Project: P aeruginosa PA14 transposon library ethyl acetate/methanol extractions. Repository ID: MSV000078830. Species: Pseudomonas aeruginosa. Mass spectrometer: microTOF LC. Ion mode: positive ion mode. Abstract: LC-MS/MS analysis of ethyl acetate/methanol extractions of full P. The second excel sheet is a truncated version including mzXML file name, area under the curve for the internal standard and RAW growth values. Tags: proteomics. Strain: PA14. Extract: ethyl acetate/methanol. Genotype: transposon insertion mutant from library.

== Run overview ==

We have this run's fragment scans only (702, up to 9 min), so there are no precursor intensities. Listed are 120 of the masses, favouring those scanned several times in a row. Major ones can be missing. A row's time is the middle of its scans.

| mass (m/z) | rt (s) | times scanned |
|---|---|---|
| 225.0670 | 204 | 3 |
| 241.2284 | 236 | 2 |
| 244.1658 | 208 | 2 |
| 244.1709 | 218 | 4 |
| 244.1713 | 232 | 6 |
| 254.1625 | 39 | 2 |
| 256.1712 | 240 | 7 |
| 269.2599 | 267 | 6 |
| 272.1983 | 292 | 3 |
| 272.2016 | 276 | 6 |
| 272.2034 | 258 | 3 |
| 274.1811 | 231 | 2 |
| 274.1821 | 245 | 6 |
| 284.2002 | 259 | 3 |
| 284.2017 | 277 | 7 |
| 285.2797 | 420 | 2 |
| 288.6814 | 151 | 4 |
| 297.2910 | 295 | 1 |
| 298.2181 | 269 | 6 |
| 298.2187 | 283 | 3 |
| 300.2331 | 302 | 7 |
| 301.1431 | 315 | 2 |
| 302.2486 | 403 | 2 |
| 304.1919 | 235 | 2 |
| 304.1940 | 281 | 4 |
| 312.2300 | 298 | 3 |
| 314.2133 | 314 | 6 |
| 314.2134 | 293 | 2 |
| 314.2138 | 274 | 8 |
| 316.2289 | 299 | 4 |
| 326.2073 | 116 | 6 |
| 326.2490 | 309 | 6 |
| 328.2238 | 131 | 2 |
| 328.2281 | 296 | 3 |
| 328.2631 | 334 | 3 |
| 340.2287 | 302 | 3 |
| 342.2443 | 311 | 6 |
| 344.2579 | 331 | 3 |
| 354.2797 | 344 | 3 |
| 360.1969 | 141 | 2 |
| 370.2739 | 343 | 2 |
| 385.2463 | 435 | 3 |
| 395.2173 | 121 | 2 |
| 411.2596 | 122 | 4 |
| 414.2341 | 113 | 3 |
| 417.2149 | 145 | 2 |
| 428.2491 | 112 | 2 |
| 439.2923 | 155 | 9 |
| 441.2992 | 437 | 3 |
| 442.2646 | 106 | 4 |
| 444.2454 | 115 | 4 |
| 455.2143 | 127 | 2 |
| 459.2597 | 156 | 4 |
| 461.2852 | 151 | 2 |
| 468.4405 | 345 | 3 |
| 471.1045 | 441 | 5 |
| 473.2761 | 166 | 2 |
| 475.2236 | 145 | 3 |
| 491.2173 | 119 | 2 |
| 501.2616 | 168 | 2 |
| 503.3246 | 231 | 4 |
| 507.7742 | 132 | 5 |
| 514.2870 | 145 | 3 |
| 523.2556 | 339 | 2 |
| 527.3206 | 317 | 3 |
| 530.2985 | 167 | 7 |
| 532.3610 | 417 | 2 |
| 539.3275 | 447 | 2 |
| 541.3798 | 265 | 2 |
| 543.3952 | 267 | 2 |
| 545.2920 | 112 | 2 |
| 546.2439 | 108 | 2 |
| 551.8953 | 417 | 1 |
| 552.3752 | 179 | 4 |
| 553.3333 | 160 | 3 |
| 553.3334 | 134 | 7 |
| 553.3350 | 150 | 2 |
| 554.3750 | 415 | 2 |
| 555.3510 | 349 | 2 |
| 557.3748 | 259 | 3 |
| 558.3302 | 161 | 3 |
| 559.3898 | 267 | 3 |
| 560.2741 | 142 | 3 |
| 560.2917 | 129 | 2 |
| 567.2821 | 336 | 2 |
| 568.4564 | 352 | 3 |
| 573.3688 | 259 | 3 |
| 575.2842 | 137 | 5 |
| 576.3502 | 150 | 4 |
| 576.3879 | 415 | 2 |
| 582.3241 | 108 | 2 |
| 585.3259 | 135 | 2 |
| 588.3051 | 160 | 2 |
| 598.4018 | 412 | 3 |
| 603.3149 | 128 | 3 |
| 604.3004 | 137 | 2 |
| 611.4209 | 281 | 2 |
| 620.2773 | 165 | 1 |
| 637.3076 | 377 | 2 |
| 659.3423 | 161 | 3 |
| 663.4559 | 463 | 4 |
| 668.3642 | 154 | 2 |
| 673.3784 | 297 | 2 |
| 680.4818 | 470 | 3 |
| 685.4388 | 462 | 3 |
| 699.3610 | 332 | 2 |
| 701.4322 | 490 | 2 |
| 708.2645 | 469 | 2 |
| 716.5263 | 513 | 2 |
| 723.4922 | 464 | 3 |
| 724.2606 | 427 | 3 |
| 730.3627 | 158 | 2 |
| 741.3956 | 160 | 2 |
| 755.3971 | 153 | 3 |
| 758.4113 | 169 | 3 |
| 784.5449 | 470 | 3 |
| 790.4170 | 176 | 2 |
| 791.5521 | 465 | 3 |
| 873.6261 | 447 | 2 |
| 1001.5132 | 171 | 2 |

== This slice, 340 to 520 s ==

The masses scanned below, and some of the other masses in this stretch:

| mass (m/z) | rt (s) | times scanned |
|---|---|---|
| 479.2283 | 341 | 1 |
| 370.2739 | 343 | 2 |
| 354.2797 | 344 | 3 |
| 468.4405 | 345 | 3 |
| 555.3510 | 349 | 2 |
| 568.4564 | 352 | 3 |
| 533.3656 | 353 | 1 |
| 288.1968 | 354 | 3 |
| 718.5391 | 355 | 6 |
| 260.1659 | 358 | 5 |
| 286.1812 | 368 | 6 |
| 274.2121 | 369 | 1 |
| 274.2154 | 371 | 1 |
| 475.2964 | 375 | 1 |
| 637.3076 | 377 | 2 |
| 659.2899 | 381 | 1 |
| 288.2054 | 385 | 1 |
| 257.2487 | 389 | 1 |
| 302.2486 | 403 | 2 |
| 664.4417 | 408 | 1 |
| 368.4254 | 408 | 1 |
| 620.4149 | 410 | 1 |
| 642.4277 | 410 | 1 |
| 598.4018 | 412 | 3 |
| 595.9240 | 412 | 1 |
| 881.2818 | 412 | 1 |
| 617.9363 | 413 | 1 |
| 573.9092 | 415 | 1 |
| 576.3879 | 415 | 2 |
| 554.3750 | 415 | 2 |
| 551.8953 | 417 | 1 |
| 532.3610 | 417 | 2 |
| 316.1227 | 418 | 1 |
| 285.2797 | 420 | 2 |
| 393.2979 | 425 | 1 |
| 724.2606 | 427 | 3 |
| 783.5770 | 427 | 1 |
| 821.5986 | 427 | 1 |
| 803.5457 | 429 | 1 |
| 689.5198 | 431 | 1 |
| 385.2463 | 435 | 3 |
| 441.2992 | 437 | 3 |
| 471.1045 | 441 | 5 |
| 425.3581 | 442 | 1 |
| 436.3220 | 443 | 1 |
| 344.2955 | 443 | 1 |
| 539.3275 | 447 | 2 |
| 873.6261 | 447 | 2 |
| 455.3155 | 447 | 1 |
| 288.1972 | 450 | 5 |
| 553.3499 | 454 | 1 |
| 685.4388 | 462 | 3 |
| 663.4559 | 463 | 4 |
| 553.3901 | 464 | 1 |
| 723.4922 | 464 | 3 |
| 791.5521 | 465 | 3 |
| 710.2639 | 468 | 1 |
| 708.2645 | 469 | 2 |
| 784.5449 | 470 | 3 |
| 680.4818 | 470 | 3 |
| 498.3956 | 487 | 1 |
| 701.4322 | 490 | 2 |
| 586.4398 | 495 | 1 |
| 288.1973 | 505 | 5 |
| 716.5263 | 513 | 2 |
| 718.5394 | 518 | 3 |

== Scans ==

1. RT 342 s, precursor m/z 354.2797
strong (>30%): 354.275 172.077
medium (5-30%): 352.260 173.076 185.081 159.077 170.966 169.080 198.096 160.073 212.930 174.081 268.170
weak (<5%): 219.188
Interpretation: Tentative composition C24H36NO+. This scan alone may not settle the call.
Peaks:
172.077: C11H10NO+ (loss of C13H26)
268.170: C18H22NO+ (loss of C6H14)
354.275: precursor

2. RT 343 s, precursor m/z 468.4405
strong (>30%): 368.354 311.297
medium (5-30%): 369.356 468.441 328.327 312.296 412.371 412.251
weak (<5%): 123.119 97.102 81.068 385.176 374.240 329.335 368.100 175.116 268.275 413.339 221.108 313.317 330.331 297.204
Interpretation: Tentatively CCCCCCCCCCCCCCCCCC(=O)OCCN1C(C)(C)CC(O)CC1(C)C or a related isomer (C29H57NO3, [M+H]+). This scan alone may not settle the call.
Peaks:
97.102: C7H13+
311.297: C20H39O2+ (loss of C9H19NO)
368.354: C23H46NO2+ (loss of C6H12O)
468.441: precursor

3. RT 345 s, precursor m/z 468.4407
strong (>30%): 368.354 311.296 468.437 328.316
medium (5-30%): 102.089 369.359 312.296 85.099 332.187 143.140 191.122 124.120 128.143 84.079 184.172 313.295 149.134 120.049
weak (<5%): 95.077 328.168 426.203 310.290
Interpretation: Tentatively CCCCCCCCCCCCCCCCCC(=O)OCCN1C(C)(C)CC(O)CC1(C)C or a related isomer (C29H57NO3, [M+H]+). Class: Fatty Acyls. This scan alone may not settle the call.
Peaks:
84.079: C5H10N+
85.099: C6H13+
128.143: C8H18N+
149.134: C11H17+
311.296: C20H39O2+ (loss of C9H19NO)
368.354: C23H46NO2+ (loss of C6H12O)
468.437: precursor

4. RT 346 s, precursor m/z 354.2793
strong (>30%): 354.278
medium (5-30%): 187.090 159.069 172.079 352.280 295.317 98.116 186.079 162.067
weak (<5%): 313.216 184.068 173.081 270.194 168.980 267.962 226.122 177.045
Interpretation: Tentative composition C24H36NO+. This scan alone may not settle the call.

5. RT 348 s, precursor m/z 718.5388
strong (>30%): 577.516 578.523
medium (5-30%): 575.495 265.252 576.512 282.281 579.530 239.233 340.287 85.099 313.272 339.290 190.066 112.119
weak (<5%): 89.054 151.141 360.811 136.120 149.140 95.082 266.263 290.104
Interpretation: Probably PE 34:1, C39H76NO8P, as [M+H]+.
Peaks:
85.099: C6H13+
190.066: C14H8N+
265.252: C18H33O+
282.281: C18H36NO+
313.272: C19H37O3+
339.290: C21H39O3+
340.287: C20H38NO3+
576.512: C33H71NO4P+ (loss of C6H6O4)
577.516: C37H69O4+ (loss of C2H8NO4P)
578.523: C33H73NO4P+ (loss of C6H4O4)

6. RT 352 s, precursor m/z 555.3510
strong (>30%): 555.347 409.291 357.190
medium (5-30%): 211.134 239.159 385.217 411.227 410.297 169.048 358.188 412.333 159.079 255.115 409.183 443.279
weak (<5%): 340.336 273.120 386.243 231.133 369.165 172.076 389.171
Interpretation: Tentatively CCCCCCCCCC(CC(=O)O)OC(=O)CC(CCCCCCC)OC1OC(C)C(O)C(O)C1O or a related isomer (C28H52O9, [M+Na]+). Class: Fatty Acyls.
Peaks:
211.134: C12H19O3+
231.133: C13H20NaO2+
273.120: C9H21O9+
385.217: C18H34NaO7+ (loss of C10H18O2)
409.291: C22H42NaO5+ (loss of C6H10O4)
555.347: precursor
Possible structures for C28H52O9 [M+Na]+ (probability):
CCCCCCCCCC(CC(=O)O)OC(=O)CC(CCCCCCC)OC1OC(C)C(O)C(O)C1O, p=0.40
CCCCCCCCCC(CC(=O)OC(CCCCCCC)CC(=O)O)OC1OC(C)C(O)C(O)C1O, p=0.15
other, p=0.45

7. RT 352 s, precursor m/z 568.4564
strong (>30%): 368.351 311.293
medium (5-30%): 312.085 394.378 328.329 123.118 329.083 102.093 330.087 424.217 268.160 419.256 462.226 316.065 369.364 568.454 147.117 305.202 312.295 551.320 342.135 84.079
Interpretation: Ion C33H62NO6+, likely [M+H]+ of C33H61NO6; structure open. This scan alone may not settle the call.
Peaks:
84.079: C5H10N+
102.093: C5H12NO+
123.118: C9H15+
147.117: C11H15+
311.293: C20H39O2+
368.351: C23H46NO2+
568.454: precursor
Possible structures for C33H61NO6 [M+H]+ (probability):
CCCCCCCCCCCCCCCCCC(=O)OCCN1C(C)(C)CC(OC(=O)CCC(=O)O)CC1(C)C (in silico), p=0.15
other, p=0.85

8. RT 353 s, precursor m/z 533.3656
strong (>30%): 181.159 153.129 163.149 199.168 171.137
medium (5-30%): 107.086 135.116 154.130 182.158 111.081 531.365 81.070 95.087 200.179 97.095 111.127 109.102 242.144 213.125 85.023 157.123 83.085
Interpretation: Comes out with scan 6, and the two masses fit one molecule, C28H52O9, as [M+Na]+ there and [M+H]+ here. Going by this scan only: Tentatively CCCCCCCCCC(CC(=O)OC(CCCCCCC)CC(=O)O)OC1OC(C)C(O)C(O)C1O or a related isomer (C28H52O9, [M+H]+). Class: Fatty Acyls.
Peaks:
81.070: C6H9+
83.085: C6H11+
95.087: C7H11+
107.086: C8H11+
109.102: C8H13+
111.081: C7H11O+
135.116: C10H15+
153.129: C10H17O+
157.123: C9H17O2+
163.149: C12H19+
171.137: C10H19O2+
181.159: C12H21O+
199.168: C12H23O2+
213.125: C15H17O+
Possible structures for C28H52O9 [M+H]+ (probability):
CCCCCCCCCC(CC(=O)OC(CCCCCCC)CC(=O)O)OC1OC(C)C(O)C(O)C1O, p=0.26
CCCCCCCCCC(CC(=O)O)OC(=O)CC(CCCCCCC)OC1OC(C)C(O)C(O)C1O, p=0.18
other, p=0.56

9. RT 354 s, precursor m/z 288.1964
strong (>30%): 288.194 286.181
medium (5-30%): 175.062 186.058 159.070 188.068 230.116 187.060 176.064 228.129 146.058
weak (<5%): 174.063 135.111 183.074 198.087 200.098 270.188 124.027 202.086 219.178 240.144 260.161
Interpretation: Composition C18H26NO2+; not identified further.

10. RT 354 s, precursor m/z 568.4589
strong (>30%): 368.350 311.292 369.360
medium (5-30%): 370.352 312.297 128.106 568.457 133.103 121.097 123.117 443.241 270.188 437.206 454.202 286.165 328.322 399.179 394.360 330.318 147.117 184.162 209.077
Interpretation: Ion C33H62NO6+, likely [M+H]+ of C33H61NO6; structure open.
Peaks:
123.117: C9H15+
128.106: C7H14NO+
133.103: C10H13+
147.117: C11H15+
270.188: C18H24NO+
286.165: C14H24NO5+
311.292: C20H39O2+
328.322: C20H42NO2+
330.318: C23H40N+
368.350: C23H46NO2+
568.457: precursor
Possible structures for C33H61NO6 [M+H]+ (probability):
CCCCCCCCCCCCCCCCCC(=O)OCCN1C(C)(C)CC(OC(=O)CCC(=O)O)CC1(C)C (in silico), p=0.21
other, p=0.79

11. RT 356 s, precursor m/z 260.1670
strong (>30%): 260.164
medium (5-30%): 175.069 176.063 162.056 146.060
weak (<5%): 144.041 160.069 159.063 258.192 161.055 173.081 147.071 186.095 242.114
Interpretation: Tentative composition C16H22NO2+.

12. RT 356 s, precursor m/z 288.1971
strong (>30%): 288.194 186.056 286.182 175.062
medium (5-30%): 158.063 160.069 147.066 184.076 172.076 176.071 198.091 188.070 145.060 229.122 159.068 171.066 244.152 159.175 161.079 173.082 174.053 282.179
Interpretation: Composition C18H26NO2+; not identified further. This scan alone may not settle the call.

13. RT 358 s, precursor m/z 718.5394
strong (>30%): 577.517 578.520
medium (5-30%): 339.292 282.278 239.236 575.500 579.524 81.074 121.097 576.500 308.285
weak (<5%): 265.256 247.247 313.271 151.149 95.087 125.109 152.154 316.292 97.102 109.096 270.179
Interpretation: Ion C39H77NO8P+, likely [M+H]+ of C39H76NO8P; structure open. Class: Glycerophospholipids.
Peaks:
239.236: C16H31O+
265.256: C18H33O+
282.278: C18H36NO+
313.271: C19H37O3+
576.500: C36H66NO4+
577.517: C37H69O4+ (loss of C2H8NO4P)

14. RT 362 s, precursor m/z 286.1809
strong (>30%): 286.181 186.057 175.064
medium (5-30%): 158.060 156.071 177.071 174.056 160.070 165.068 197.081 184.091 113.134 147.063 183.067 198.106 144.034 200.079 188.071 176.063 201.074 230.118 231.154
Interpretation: Tentative composition C18H24NO2+.
Peaks:
113.134: C8H17+ (loss of C10H7NO2)
158.060: C10H8NO+ (loss of C8H16O)
174.056: C10H8NO2+ (loss of C8H16)
186.057: C11H8NO2+ (loss of C7H16)
188.071: C11H10NO2+ (loss of C7H14)
230.118: C14H16NO2+ (loss of C4H8)
286.181: precursor

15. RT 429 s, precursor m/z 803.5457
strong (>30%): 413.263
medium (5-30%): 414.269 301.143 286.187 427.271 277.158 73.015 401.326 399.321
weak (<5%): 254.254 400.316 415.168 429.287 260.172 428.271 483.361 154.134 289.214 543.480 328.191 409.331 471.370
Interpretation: Tentative composition C48H76NaO8+. This scan alone may not settle the call.
Peaks:
401.326: C23H45O5+
413.263: C24H38NaO4+
Possible structures for C24H38O4 [2M+Na]+ (probability):
Dioctyl Phthalate, CCCCCCCCOC(=O)c1ccccc1C(=O)OCCCCCCCC, p=0.07
CCCCCCC(C)OC(=O)c1ccccc1C(=O)OC(C)CCCCCC, p=0.04
Diisooctyl phthalate, CC(C)CCCCCOC(=O)c1ccccc1C(=O)OCCCCCC(C)C, p=0.04
other, p=0.85

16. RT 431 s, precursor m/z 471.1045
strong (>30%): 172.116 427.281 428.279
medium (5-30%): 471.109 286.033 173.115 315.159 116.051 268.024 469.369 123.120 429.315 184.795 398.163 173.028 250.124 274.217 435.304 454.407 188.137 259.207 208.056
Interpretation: Tentative composition C26H16N4NaO4+. Another ion of the same compound would help confirm this.

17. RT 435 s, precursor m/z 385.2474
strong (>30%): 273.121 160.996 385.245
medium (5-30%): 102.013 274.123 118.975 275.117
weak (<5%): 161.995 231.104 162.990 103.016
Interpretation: Ion C19H37N4S2+, likely [M+H]+ of C19H36N4S2; structure open.
Peaks:
118.975: C2H3N2S2+
273.121: C11H21N4S2+ (loss of C8H16)
385.245: precursor
Possible structures for C19H36N4S2 [M+H]+ (probability):
4,6-bis(octylsulfanyl)-1,3,5-triazin-2-amine, CCCCCCCCSc1nc(N)nc(SCCCCCCCC)n1, p=0.23
6-(dioctylamino)-1H-1,3,5-triazine-2,4-dithione, CCCCCCCCN(CCCCCCCC)c1nc(=S)[nH]c(=S)[nH]1, p=0.09
CCCCC(CC)CSc1nc(N)nc(SCC(CC)CCCC)n1 (in silico), p=0.07
6-[bis(2-ethylhexyl)amino]-1H-1,3,5-triazine-2,4-dithione, CCCCC(CC)CN(CC(CC)CCCC)c1nc(=S)[nH]c(=S)[nH]1, p=0.03
other, p=0.58

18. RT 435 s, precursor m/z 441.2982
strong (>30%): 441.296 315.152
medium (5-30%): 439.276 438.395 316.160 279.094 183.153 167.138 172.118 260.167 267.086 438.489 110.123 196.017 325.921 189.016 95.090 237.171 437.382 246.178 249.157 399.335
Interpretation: Tentative composition C26H42NaO4+.

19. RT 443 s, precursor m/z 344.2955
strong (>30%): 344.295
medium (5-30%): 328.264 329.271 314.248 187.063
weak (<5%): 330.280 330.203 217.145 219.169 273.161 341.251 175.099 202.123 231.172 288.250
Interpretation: Tentative composition C23H38NO+. This scan alone may not settle the call.
Peaks:
202.123: C13H16NO+ (loss of C10H22)
231.172: C16H23O+ (loss of C7H15N)
314.248: C21H32NO+ (loss of C2H6)
328.264: C22H34NO+ (loss of CH4)
330.280: C22H36NO+ (loss of CH2)
344.295: precursor

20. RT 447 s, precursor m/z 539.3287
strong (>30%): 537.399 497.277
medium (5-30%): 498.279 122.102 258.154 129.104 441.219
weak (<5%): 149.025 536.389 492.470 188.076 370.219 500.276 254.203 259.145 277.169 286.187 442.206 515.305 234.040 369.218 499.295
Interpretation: Tentative composition C31H49NaO4P+. Another ion of the same compound would help confirm this. Much of the strong signal is not assigned to this ion.

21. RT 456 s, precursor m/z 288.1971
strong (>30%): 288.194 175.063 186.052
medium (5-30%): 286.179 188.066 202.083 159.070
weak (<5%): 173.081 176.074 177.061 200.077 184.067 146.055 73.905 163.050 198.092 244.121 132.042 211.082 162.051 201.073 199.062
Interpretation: Composition C18H26NO2+; not identified further. This scan alone may not settle the call.

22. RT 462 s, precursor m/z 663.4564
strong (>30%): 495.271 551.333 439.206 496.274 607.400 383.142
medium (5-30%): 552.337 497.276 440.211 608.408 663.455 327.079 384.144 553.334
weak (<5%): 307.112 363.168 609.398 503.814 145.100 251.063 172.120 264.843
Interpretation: [M+H]+ of C42H63O4P, probably Tris(2,4-di-tert-butylphenyl)phosphate, CC(C)(C)c1ccc(OP(=O)(Oc2ccc(C(C)(C)C)cc2C(C)(C)C)Oc2ccc(C(C)(C)C)cc2C(C)(C)C)c(C(C)(C)C)c1. Class: Organic phosphoric acids and derivatives.
Peaks:
363.168: C20H28O4P+
383.142: C22H24O4P+
439.206: C26H32O4P+
495.271: C30H40O4P+ (loss of C12H24)
551.333: C34H48O4P+ (loss of C8H16)
663.455: precursor
Possible structures for C42H63O4P [M+H]+ (probability):
Tris(2,4-di-tert-butylphenyl)phosphate, CC(C)(C)c1ccc(OP(=O)(Oc2ccc(C(C)(C)C)cc2C(C)(C)C)Oc2ccc(C(C)(C)C)cc2C(C)(C)C)c(C(C)(C)C)c1, p=0.82
other, p=0.18

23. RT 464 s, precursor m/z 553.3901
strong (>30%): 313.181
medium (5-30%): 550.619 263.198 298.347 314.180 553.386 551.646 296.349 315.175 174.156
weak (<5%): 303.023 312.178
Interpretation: Tentative composition C30H58NaO5S+.
Possible structures for C30H58O5S [M+Na]+ (probability):
Didodecyl 3,3'-sulphinylbispropionate, CCCCCCCCCCCCOC(=O)CC[S+]([O-])CCC(=O)OCCCCCCCCCCCC, p=0.25
other, p=0.75

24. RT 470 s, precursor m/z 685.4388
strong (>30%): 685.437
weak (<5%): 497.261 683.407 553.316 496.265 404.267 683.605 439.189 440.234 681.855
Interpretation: Comes out with scan 22, and together they fit one molecule, C42H63O4P, as [M+H]+ there and [M+Na]+ here. That would make the ion C42H63NaO4P+.

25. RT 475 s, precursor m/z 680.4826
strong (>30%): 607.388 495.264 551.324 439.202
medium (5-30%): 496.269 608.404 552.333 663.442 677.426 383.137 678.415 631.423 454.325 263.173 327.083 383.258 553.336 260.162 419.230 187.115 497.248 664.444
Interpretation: [M+NH4]+ of C42H63O4P, probably Tris(2,4-di-tert-butylphenyl)phosphate, CC(C)(C)c1ccc(OP(=O)(Oc2ccc(C(C)(C)C)cc2C(C)(C)C)Oc2ccc(C(C)(C)C)cc2C(C)(C)C)c(C(C)(C)C)c1. Class: Organic phosphoric acids and derivatives.
Peaks:
383.137: C22H24O4P+
419.230: C24H36O4P+
439.202: C26H32O4P+
495.264: C30H40O4P+ (loss of C12H27N)
551.324: C34H48O4P+ (loss of C8H19N)
607.388: C38H56O4P+ (loss of C4H11N)
631.423: C41H60O3P+
Possible structures for C42H63O4P [M+NH4]+ (probability):
Tris(2,4-di-tert-butylphenyl)phosphate, CC(C)(C)c1ccc(OP(=O)(Oc2ccc(C(C)(C)C)cc2C(C)(C)C)Oc2ccc(C(C)(C)C)cc2C(C)(C)C)c(C(C)(C)C)c1, p=0.75
other, p=0.25

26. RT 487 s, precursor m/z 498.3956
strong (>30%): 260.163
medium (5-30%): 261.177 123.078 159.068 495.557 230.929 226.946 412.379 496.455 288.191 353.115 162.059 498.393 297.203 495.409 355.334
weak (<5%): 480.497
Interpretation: Tentative composition C32H52NO3+.
Peaks:
260.163: C16H22NO2+
355.334: C26H43+ (loss of C6H9NO3)
498.393: precursor

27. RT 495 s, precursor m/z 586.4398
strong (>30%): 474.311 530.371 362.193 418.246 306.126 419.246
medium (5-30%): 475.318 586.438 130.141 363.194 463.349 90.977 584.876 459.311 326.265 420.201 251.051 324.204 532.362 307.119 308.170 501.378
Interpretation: Ion C36H61NO3P+, likely [M+H]+ of C36H60NO3P; structure open. Class: Benzene and substituted derivatives.
Peaks:
418.246: C24H37NO3P+ (loss of C12H24)
474.311: C28H45NO3P+ (loss of C8H16)
530.371: C32H53NO3P+ (loss of C4H8)
586.438: precursor
Possible structures for C36H60NO3P [M+H]+ (probability):
CCCCN(CCCC)P(=O)(Oc1ccc(C(C)(C)C)cc1C(C)(C)C)Oc1ccc(C(C)(C)C)cc1C(C)(C)C (in silico), p=0.11
CC(C)(C)c1cc(C(C)(C)C)c(OP(N)(=O)Oc2c(C(C)(C)C)cc(C(C)(C)C)cc2C(C)(C)C)c(C(C)(C)C)c1 (in silico), p=0.03
other, p=0.86

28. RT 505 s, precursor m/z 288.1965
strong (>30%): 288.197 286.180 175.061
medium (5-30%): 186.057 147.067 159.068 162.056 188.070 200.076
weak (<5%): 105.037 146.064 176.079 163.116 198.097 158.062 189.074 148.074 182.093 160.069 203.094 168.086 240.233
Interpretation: Composition C18H26NO2+; not identified further.

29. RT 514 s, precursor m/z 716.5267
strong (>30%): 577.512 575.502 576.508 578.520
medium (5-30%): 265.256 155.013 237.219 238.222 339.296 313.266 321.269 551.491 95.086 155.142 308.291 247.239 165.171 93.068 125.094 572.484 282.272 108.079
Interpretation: Ion C39H75NO8P+, likely [M+H]+ of C39H74NO8P; structure open. Class: Glycerophospholipids.
Peaks:
93.068: C7H9+
95.086: C7H11+
108.079: C7H10N+
125.094: C8H13O+
155.142: C10H19O+
237.219: C16H29O+
265.256: C18H33O+
575.502: C37H67O4+ (loss of C2H8NO4P)

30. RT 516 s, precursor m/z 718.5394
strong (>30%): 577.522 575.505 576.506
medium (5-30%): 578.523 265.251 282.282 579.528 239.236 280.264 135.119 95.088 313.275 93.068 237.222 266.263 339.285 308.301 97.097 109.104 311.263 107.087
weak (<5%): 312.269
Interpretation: Probably PE 34:1, C39H76NO8P, as [M+H]+.
Peaks:
93.068: C7H9+
135.119: C10H15+
237.222: C16H29O+
239.236: C16H31O+
265.251: C18H33O+
280.264: C18H34NO+
282.282: C18H36NO+
312.269: C22H34N+
313.275: C19H37O3+
575.505: C37H67O4+
576.506: C33H71NO4P+ (loss of C6H6O4)
577.522: C37H69O4+ (loss of C2H8NO4P)

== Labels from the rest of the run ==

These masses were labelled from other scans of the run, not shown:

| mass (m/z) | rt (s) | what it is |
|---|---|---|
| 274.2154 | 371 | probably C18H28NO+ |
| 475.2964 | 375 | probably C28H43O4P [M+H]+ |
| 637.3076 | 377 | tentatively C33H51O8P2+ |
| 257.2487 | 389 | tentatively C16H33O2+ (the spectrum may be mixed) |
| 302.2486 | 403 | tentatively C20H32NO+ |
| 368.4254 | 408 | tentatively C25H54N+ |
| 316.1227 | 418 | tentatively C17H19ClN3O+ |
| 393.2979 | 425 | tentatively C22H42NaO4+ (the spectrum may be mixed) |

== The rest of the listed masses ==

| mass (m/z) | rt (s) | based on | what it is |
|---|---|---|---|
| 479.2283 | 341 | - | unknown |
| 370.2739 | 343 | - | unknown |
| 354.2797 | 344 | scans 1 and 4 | tentatively C24H36NO+ |
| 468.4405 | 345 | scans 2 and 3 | tentatively CCCCCCCCCCCCCCCCCC(=O)OCCN1C(C)(C)CC(O)CC1(C)C or an isomer, C29H57NO3 [M+H]+, usually a lab contaminant |
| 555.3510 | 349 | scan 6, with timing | tentatively CCCCCCCCCC(CC(=O)O)OC(=O)CC(CCCCCCC)OC1OC(C)C(O)C(O)C1O or an isomer, C28H52O9 [M+Na]+, though it may just be [M+Na]+ of the molecule that gives 533.3656 (C28H52O9) |
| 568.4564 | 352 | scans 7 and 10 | probably C33H61NO6 [M+H]+ |
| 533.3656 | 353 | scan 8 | tentatively CCCCCCCCCC(CC(=O)OC(CCCCCCC)CC(=O)O)OC1OC(C)C(O)C(O)C1O or an isomer, C28H52O9 [M+H]+ |
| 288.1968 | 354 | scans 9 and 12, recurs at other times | probably C18H26NO2+ (perhaps background, or a peak's tail) |
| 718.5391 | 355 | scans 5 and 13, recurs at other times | likely PE 34:1, C39H76NO8P [M+H]+ (perhaps background, or a peak's tail) |
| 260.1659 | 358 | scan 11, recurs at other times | tentatively C16H22NO2+ (perhaps background, or a peak's tail) |
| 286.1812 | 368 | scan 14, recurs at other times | tentatively C18H24NO2+ (perhaps background, or a peak's tail) |
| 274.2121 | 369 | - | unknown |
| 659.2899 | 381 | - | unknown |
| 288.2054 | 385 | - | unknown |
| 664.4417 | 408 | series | probably an ethoxylated polymer, one of a series 44.026 Da apart in neutral mass |
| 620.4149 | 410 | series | probably an ethoxylated polymer, one of a series 44.026 Da apart in neutral mass |
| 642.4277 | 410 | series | probably an ethoxylated polymer, one of a series 44.026 Da apart in neutral mass |
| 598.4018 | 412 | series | probably an ethoxylated polymer, one of a series 44.026 Da apart in neutral mass |
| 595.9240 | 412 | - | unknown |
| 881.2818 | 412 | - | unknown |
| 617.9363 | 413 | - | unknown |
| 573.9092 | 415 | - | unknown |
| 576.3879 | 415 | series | probably an ethoxylated polymer, one of a series 44.026 Da apart in neutral mass |
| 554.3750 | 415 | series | probably an ethoxylated polymer, one of a series 44.026 Da apart in neutral mass |
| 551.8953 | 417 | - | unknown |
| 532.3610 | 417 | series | probably an ethoxylated polymer, one of a series 44.026 Da apart in neutral mass |
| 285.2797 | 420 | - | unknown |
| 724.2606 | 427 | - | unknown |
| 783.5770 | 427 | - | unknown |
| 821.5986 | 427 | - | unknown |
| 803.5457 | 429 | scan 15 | tentatively C48H76NaO8+ |
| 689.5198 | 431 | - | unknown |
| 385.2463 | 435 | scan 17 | probably C19H36N4S2 [M+H]+ |
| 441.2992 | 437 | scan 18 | tentatively C26H42NaO4+ |
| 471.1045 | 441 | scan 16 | tentatively C26H16N4NaO4+ |
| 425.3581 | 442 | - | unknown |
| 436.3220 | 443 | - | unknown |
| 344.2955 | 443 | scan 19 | tentatively C23H38NO+ |
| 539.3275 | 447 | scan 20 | tentatively C31H49NaO4P+ (the spectrum may be mixed) |
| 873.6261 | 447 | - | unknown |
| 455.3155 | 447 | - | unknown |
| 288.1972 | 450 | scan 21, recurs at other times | probably C18H26NO2+ (perhaps background, or a peak's tail) |
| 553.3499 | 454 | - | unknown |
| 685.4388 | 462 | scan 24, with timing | probably [M+Na]+ of the molecule that gives 663.4559 (likely Tris(2,4-di-tert-butylphenyl)phosphate), usually a lab contaminant |
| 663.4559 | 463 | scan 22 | likely Tris(2,4-di-tert-butylphenyl)phosphate, C42H63O4P [M+H]+, usually a lab contaminant |
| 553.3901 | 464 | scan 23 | tentatively C30H58NaO5S+ |
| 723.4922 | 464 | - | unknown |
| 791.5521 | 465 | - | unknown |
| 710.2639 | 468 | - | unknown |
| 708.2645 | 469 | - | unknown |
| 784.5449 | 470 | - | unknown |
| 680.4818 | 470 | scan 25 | likely Tris(2,4-di-tert-butylphenyl)phosphate, C42H63O4P [M+NH4]+, usually a lab contaminant |
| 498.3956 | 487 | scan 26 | tentatively C32H52NO3+ |
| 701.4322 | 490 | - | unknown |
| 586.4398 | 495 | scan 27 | probably C36H60NO3P [M+H]+ |
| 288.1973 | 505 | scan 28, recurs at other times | probably C18H26NO2+ (perhaps background, or a peak's tail) |
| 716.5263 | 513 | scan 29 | probably C39H74NO8P [M+H]+ |
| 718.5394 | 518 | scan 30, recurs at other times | likely PE 34:1, C39H76NO8P [M+H]+ (perhaps background, or a peak's tail) |

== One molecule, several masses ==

- At 463 s, 2 masses probably come from one molecule, likely Tris(2,4-di-tert-butylphenyl)phosphate (C42H63O4P), usually a lab contaminant: 663.4559 [M+H]+ and 685.4388 [M+Na]+.